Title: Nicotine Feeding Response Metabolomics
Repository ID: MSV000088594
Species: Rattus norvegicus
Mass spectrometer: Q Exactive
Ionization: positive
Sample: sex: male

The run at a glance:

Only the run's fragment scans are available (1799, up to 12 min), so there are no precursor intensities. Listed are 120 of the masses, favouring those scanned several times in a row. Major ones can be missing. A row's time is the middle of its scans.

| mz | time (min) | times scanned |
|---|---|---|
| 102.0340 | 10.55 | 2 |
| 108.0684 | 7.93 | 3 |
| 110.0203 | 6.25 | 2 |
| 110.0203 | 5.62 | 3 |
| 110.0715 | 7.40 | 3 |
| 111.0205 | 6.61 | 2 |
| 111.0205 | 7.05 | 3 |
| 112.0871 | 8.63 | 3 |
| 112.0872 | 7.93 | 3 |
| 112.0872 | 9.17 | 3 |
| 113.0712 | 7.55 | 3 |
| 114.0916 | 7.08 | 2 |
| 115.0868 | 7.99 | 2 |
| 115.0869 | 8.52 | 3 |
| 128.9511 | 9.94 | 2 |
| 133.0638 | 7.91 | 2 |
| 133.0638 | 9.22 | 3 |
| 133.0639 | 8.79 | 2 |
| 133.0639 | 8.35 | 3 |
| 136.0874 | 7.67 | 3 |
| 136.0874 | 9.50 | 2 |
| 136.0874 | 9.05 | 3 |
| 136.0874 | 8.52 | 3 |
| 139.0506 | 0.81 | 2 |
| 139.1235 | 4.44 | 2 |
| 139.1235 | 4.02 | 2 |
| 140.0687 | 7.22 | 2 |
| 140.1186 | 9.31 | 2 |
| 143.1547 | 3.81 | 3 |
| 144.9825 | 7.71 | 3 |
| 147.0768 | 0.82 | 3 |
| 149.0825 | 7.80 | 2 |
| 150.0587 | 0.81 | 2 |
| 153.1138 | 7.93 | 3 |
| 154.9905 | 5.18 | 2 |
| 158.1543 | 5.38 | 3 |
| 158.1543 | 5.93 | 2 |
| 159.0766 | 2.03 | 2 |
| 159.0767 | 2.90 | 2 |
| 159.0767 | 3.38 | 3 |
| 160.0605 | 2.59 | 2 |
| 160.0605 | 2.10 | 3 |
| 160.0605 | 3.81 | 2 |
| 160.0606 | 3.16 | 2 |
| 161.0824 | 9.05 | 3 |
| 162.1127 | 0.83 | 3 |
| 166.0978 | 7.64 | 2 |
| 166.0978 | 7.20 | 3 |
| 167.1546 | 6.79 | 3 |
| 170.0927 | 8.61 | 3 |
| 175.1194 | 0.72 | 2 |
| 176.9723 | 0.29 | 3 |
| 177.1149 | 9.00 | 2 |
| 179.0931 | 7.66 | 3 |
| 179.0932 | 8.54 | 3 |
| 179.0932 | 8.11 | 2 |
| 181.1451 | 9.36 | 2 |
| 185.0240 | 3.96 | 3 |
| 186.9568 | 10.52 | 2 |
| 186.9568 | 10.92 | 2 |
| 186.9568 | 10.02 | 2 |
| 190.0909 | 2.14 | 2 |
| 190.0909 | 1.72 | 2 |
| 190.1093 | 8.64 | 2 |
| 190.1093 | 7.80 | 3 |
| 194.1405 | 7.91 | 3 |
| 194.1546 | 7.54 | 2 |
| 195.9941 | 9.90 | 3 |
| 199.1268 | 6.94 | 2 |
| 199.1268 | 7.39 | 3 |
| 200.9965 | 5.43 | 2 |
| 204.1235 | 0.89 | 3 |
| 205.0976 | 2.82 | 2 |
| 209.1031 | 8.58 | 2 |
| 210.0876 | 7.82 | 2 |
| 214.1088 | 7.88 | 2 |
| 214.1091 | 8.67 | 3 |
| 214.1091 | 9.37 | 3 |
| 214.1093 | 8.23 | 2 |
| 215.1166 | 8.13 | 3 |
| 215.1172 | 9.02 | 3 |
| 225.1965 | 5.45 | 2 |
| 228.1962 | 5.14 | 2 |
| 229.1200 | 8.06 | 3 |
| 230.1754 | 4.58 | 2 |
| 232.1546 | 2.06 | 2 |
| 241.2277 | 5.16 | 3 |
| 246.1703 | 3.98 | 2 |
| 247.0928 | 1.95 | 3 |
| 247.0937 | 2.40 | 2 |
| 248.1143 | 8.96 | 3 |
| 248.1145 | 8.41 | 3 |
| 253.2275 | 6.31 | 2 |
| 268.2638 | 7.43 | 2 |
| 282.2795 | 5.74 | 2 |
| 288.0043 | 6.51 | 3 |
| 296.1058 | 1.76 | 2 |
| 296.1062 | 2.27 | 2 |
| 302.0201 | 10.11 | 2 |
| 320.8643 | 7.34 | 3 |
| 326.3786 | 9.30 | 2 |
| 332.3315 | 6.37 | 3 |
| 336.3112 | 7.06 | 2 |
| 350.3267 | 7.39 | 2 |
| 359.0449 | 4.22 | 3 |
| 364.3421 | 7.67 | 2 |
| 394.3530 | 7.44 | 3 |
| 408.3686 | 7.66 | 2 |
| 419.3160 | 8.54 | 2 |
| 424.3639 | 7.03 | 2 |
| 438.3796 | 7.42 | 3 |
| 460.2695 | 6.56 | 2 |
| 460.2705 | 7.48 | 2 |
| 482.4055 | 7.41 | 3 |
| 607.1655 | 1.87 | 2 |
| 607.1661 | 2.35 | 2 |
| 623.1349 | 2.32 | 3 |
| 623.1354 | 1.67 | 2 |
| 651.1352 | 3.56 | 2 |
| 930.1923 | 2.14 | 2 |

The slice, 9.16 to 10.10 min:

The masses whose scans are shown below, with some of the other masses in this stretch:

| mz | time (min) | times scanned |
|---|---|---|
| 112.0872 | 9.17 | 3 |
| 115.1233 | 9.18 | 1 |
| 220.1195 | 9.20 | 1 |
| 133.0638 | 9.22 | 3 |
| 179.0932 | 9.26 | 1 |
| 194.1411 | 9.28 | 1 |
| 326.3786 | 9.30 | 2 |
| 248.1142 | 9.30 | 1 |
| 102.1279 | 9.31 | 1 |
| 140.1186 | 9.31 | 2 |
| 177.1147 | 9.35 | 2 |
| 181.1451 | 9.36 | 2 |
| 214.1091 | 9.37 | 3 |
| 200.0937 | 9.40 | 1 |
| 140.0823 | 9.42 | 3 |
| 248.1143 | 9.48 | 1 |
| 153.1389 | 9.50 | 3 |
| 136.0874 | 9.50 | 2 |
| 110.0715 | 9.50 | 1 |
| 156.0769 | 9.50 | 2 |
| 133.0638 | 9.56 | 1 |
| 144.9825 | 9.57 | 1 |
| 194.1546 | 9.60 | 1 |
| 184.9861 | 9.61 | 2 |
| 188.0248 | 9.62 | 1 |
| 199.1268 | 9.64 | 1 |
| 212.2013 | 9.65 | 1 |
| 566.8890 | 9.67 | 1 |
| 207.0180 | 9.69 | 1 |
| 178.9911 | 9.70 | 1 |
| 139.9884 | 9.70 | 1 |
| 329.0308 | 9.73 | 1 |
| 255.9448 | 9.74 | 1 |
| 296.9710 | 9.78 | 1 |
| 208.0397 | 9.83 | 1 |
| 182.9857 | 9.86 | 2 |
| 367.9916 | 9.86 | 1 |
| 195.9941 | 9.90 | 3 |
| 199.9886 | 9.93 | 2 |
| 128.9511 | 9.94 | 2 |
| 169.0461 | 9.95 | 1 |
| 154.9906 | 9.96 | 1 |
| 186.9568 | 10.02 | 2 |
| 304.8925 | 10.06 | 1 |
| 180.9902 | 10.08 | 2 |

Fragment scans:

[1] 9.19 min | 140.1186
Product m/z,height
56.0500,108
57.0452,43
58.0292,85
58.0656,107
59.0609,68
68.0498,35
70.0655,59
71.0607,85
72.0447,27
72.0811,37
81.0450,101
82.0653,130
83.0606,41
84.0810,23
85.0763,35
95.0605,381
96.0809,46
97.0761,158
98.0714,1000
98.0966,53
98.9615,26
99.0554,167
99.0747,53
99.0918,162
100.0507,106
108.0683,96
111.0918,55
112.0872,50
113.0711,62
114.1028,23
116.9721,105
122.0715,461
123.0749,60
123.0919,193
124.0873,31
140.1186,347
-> Likely formula C7H13N3 ([M+H]+, ion C7H14N3+).
Peak formulas, by exact mass:
- m/z 56.0500 C3H6N+
- m/z 57.0452 C2H5N2+
- m/z 58.0656 C3H8N+
- m/z 59.0609 C2H7N2+
- m/z 70.0655 C4H8N+
- m/z 71.0607 C3H7N2+
- m/z 81.0450 C4H5N2+
- m/z 82.0653 C5H8N+
- m/z 83.0606 C4H7N2+
- m/z 95.0605 C5H7N2+
- m/z 96.0809 C6H10N+
- m/z 97.0761 C5H9N2+
- m/z 98.0714 C4H8N3+
- m/z 98.0966 C6H12N+
- m/z 99.0918 C5H11N2+
- m/z 111.0918 C6H11N2+
- m/z 112.0872 C5H10N3+
- m/z 123.0919 C7H11N2+
- m/z 140.1186 C7H14N3+ (precursor)

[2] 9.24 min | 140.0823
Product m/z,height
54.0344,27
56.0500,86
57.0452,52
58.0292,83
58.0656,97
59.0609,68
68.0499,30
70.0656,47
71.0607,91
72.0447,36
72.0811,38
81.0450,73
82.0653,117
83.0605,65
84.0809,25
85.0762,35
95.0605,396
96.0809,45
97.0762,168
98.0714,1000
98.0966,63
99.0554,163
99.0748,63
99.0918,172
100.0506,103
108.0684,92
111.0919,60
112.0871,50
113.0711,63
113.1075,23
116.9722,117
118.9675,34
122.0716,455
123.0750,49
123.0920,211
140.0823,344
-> Likely formula C6H9N3O ([M+H]+, ion C6H10N3O+).
Peak formulas, by exact mass:
- m/z 56.0500 C3H6N+
- m/z 57.0452 C2H5N2+
- m/z 58.0292 C2H4NO+
- m/z 58.0656 C3H8N+
- m/z 59.0609 C2H7N2+
- m/z 70.0656 C4H8N+
- m/z 71.0607 C3H7N2+
- m/z 81.0450 C4H5N2+
- m/z 82.0653 C5H8N+
- m/z 83.0605 C4H7N2+
- m/z 95.0605 C5H7N2+
- m/z 97.0762 C5H9N2+
- m/z 98.0714 C4H8N3+
- m/z 99.0554 C4H7N2O+
- m/z 100.0506 C3H6N3O+
- m/z 112.0871 C5H10N3+
- m/z 113.0711 C5H9N2O+
- m/z 122.0716 C6H8N3+
- m/z 140.0823 C6H10N3O+ (precursor)

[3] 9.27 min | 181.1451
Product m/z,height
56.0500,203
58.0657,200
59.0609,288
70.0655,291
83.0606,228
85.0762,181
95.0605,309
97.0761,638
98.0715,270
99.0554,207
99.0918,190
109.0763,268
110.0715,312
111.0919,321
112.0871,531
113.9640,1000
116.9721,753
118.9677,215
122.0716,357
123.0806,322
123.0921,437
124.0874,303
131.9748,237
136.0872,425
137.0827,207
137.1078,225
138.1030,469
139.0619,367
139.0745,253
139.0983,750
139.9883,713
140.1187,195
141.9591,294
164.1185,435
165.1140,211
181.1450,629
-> The ion is C9H17N4+. A better scan would help confirm this.
Peak formulas, by exact mass:
- m/z 56.0500 C3H6N+
- m/z 58.0657 C3H8N+
- m/z 59.0609 C2H7N2+
- m/z 70.0655 C4H8N+
- m/z 83.0606 C4H7N2+
- m/z 85.0762 C4H9N2+
- m/z 95.0605 C5H7N2+
- m/z 97.0761 C5H9N2+
- m/z 98.0715 C4H8N3+
- m/z 99.0918 C5H11N2+
- m/z 109.0763 C6H9N2+
- m/z 110.0715 C5H8N3+
- m/z 111.0919 C6H11N2+
- m/z 112.0871 C5H10N3+
- m/z 122.0716 C6H8N3+
- m/z 123.0921 C7H11N2+
- m/z 124.0874 C6H10N3+
- m/z 136.0872 C7H10N3+
- m/z 137.0827 C6H9N4+
- m/z 137.1078 C8H13N2+
- m/z 138.1030 C7H12N3+
- m/z 139.0983 C6H11N4+
- m/z 140.1187 C7H14N3+
- m/z 164.1185 C9H14N3+
- m/z 165.1140 C8H13N4+
- m/z 181.1450 C9H17N4+ (precursor)

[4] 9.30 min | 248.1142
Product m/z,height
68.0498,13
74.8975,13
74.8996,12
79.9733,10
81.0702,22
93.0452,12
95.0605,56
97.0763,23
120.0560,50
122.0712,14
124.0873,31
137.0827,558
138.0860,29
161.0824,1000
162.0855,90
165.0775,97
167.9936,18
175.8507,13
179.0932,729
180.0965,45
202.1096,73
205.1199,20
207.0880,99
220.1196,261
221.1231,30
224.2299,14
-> Tentative composition C11H14N5O2+.
Peak formulas, by exact mass:
- m/z 95.0605 C5H7N2+
- m/z 120.0560 C6H6N3+
- m/z 137.0827 C6H9N4+
- m/z 161.0824 C8H9N4+
- m/z 165.0775 C7H9N4O+
- m/z 179.0932 C8H11N4O+
- m/z 202.1096 C10H12N5+
- m/z 207.0880 C9H11N4O2+
- m/z 220.1196 C10H14N5O+

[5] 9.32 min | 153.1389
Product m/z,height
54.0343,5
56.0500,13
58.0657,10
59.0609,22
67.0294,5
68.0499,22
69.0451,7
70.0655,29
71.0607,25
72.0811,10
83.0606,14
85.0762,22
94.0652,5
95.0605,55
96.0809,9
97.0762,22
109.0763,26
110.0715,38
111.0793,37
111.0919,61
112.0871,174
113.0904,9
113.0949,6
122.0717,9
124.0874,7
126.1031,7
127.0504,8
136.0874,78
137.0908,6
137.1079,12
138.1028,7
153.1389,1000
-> Tentative composition C9H17N2+.

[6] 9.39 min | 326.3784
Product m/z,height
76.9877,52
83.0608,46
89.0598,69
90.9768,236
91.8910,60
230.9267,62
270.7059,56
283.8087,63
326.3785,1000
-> Tentative composition C22H48N+.

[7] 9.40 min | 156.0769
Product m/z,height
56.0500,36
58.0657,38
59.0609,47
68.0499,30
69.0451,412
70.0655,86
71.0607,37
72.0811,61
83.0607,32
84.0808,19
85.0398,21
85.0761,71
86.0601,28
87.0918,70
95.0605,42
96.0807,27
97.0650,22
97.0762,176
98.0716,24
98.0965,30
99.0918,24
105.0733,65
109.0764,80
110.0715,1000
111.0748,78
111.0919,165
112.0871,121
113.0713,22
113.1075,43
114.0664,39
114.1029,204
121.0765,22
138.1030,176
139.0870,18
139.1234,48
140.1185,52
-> [M+H]+ of C6H9N3O2; best candidate, uncertain: histidine, NC(Cc1c[nH]cn1)C(=O)O.
Peak formulas, by exact mass:
- m/z 59.0609 C2H7N2+
- m/z 69.0451 C3H5N2+
- m/z 70.0655 C4H8N+
- m/z 72.0811 C4H10N+
- m/z 85.0761 C4H9N2+
- m/z 95.0605 C5H7N2+
- m/z 97.0762 C5H9N2+
- m/z 110.0715 C5H8N3+
- m/z 112.0871 C5H10N3+
Ranked candidates for C6H9N3O2 [M+H]+:
- 0.63 histidine, NC(Cc1c[nH]cn1)C(=O)O
- 0.37 not listed

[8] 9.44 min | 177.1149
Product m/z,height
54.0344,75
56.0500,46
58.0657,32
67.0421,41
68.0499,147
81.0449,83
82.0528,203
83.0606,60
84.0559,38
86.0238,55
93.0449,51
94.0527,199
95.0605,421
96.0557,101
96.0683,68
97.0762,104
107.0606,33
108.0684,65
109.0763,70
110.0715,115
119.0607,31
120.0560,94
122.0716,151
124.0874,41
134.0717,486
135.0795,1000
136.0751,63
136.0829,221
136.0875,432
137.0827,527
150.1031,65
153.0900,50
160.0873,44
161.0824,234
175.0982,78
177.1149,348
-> Low-mass fragments fit 161.0824 C8H9N4+, 150.1031 C8H12N3+, 137.0827 C6H9N4+, 136.0875 C7H10N3+, 134.0717 C7H8N3+, 122.0716 C6H8N3+, 120.0560 C6H6N3+, 110.0715 C5H8N3+, 109.0763 C6H9N2+, 97.0762 C5H9N2+, 96.0557 C4H6N3+, 95.0605 C5H7N2+, 93.0449 C5H5N2+, 83.0606 C4H7N2+, 81.0449 C4H5N2+, 68.0499 C4H6N+, 54.0344 C3H4N+.

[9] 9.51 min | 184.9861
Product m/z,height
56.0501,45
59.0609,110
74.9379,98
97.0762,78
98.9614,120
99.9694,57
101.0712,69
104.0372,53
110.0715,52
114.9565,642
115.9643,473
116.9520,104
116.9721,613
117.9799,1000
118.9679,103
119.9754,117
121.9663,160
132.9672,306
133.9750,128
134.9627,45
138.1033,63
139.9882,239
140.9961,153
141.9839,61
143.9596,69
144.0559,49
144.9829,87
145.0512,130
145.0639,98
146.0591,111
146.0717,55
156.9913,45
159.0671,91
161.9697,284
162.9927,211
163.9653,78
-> Likely inorganic or metal-containing ion.

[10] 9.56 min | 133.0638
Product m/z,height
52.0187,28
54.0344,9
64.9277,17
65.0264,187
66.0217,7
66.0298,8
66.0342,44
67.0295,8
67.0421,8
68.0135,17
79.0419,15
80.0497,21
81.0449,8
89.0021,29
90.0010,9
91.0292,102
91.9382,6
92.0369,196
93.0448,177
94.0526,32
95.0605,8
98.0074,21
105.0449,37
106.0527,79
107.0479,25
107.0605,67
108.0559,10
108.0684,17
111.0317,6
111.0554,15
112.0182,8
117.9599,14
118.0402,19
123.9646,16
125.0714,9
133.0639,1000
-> Mass differences fit HCN to 106.0527. Low-mass fragments fit 118.0402 C6H4N3+, 105.0449 C6H5N2+, 93.0448 C5H5N2+, 91.0292 C5H3N2+, 66.0342 C4H4N+.

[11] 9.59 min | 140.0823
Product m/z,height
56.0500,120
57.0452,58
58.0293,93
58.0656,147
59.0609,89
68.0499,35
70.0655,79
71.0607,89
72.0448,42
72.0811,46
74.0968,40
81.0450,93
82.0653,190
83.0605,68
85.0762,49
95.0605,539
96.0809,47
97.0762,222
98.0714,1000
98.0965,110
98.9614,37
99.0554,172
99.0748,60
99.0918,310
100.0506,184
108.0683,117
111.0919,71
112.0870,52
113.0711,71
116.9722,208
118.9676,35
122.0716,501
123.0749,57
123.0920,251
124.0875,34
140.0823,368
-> Likely formula C6H9N3O ([M+H]+, ion C6H10N3O+).
Peak formulas, by exact mass:
- m/z 56.0500 C3H6N+
- m/z 57.0452 C2H5N2+
- m/z 58.0293 C2H4NO+
- m/z 58.0656 C3H8N+
- m/z 59.0609 C2H7N2+
- m/z 70.0655 C4H8N+
- m/z 71.0607 C3H7N2+
- m/z 72.0448 C3H6NO+
- m/z 72.0811 C4H10N+
- m/z 81.0450 C4H5N2+
- m/z 82.0653 C5H8N+
- m/z 83.0605 C4H7N2+
- m/z 85.0762 C4H9N2+
- m/z 95.0605 C5H7N2+
- m/z 97.0762 C5H9N2+
- m/z 98.0714 C4H8N3+
- m/z 99.0554 C4H7N2O+
- m/z 100.0506 C3H6N3O+
- m/z 112.0870 C5H10N3+
- m/z 113.0711 C5H9N2O+
- m/z 122.0716 C6H8N3+
- m/z 140.0823 C6H10N3O+ (precursor)

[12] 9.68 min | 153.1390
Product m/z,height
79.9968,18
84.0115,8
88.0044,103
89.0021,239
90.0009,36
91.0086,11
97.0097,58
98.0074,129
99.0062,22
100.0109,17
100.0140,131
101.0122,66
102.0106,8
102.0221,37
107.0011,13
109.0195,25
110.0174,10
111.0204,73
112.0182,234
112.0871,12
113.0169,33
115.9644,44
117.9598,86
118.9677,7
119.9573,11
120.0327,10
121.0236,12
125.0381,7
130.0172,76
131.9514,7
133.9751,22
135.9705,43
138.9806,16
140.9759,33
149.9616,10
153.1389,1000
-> The ion is C9H17N2+. A better scan would help confirm this.

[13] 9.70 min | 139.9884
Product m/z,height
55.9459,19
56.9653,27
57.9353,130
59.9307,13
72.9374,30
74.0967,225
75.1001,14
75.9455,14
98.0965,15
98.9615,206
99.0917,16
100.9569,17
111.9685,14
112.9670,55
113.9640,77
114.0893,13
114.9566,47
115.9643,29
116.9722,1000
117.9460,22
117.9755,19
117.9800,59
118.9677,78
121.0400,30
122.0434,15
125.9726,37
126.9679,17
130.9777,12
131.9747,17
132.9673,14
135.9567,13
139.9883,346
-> Likely inorganic or metal-containing ion.

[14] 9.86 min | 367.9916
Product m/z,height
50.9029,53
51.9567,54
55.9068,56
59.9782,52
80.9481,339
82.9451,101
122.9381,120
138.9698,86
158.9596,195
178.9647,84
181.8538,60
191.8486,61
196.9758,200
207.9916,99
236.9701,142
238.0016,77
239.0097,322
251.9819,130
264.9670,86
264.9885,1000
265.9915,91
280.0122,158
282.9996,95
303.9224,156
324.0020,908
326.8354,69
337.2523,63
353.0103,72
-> Likely metal adduct ion.

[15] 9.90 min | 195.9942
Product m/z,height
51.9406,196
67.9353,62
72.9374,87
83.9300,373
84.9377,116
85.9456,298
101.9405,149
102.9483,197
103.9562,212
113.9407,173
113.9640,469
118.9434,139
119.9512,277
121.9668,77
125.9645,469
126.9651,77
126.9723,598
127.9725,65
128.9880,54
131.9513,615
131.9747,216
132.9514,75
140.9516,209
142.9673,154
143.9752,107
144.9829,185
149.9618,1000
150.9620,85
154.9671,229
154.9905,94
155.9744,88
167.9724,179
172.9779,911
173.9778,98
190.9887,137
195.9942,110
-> Likely inorganic or metal-containing ion.

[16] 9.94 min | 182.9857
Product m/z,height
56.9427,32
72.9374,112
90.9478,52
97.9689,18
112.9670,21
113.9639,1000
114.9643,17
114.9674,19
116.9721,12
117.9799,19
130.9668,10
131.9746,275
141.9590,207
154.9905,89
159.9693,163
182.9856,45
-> Likely inorganic or metal-containing ion.

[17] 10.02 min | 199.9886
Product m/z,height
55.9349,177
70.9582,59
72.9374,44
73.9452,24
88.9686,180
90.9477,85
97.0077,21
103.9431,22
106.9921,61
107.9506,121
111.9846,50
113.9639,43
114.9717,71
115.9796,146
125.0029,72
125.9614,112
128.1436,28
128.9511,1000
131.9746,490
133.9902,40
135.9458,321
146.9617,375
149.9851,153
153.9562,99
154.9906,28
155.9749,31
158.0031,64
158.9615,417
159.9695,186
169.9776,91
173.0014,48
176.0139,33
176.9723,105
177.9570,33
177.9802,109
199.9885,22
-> Likely inorganic or metal-containing ion.

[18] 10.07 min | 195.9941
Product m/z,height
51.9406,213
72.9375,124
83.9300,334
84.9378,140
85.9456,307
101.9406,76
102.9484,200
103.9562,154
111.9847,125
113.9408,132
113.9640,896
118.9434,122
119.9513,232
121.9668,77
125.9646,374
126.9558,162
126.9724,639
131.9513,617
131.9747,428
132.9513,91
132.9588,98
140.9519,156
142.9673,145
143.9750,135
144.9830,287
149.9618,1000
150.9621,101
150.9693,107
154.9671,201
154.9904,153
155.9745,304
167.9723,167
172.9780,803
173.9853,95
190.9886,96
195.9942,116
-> Likely inorganic or metal-containing ion.

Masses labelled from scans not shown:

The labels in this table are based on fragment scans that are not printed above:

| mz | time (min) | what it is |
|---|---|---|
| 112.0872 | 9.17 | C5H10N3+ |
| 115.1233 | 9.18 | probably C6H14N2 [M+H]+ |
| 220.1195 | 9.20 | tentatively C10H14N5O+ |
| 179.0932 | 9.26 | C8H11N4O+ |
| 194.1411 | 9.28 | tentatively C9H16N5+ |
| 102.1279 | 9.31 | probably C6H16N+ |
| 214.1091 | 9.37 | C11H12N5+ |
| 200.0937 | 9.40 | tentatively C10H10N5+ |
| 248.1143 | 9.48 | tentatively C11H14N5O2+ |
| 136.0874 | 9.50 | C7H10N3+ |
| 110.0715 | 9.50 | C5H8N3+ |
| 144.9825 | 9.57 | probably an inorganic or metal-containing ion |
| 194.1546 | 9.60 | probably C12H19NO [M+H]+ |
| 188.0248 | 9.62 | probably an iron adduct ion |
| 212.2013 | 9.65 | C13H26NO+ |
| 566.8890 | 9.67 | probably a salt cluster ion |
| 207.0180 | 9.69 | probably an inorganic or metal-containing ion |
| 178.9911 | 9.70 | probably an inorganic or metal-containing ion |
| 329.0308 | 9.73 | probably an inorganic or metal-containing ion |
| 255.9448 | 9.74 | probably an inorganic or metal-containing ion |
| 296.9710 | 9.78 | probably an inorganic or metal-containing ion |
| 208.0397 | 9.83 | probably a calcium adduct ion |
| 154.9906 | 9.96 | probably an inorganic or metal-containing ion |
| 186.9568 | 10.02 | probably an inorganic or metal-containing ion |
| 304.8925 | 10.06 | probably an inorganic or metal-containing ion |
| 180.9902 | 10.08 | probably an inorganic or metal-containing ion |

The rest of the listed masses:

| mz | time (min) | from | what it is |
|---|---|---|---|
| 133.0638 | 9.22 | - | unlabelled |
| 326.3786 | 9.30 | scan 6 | tentatively C22H48N+ |
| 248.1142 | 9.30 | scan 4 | tentatively C11H14N5O2+ |
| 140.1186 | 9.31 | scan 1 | probably C7H13N3 [M+H]+ |
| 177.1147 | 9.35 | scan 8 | unlabelled |
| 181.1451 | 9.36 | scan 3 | probably C9H17N4+ |
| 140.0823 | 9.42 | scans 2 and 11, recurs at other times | probably C6H9N3O [M+H]+ (perhaps background, or a peak's tail) |
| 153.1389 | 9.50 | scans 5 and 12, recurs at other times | tentatively C9H17N2+ (perhaps background, or a peak's tail) |
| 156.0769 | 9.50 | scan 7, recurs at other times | tentatively histidine, C6H9N3O2 [M+H]+ (perhaps background, or a peak's tail) |
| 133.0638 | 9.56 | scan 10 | unlabelled |
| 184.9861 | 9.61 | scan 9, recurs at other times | probably an inorganic or metal-containing ion (perhaps background, or a peak's tail) |
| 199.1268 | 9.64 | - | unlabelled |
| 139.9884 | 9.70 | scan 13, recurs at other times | probably an inorganic or metal-containing ion (perhaps background, or a peak's tail) |
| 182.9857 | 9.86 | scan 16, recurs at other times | probably an inorganic or metal-containing ion (perhaps background, or a peak's tail) |
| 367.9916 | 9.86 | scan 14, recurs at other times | probably a metal adduct ion (perhaps background, or a peak's tail) |
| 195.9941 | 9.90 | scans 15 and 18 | probably an inorganic or metal-containing ion |
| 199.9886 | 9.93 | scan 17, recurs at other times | probably an inorganic or metal-containing ion (perhaps background, or a peak's tail) |
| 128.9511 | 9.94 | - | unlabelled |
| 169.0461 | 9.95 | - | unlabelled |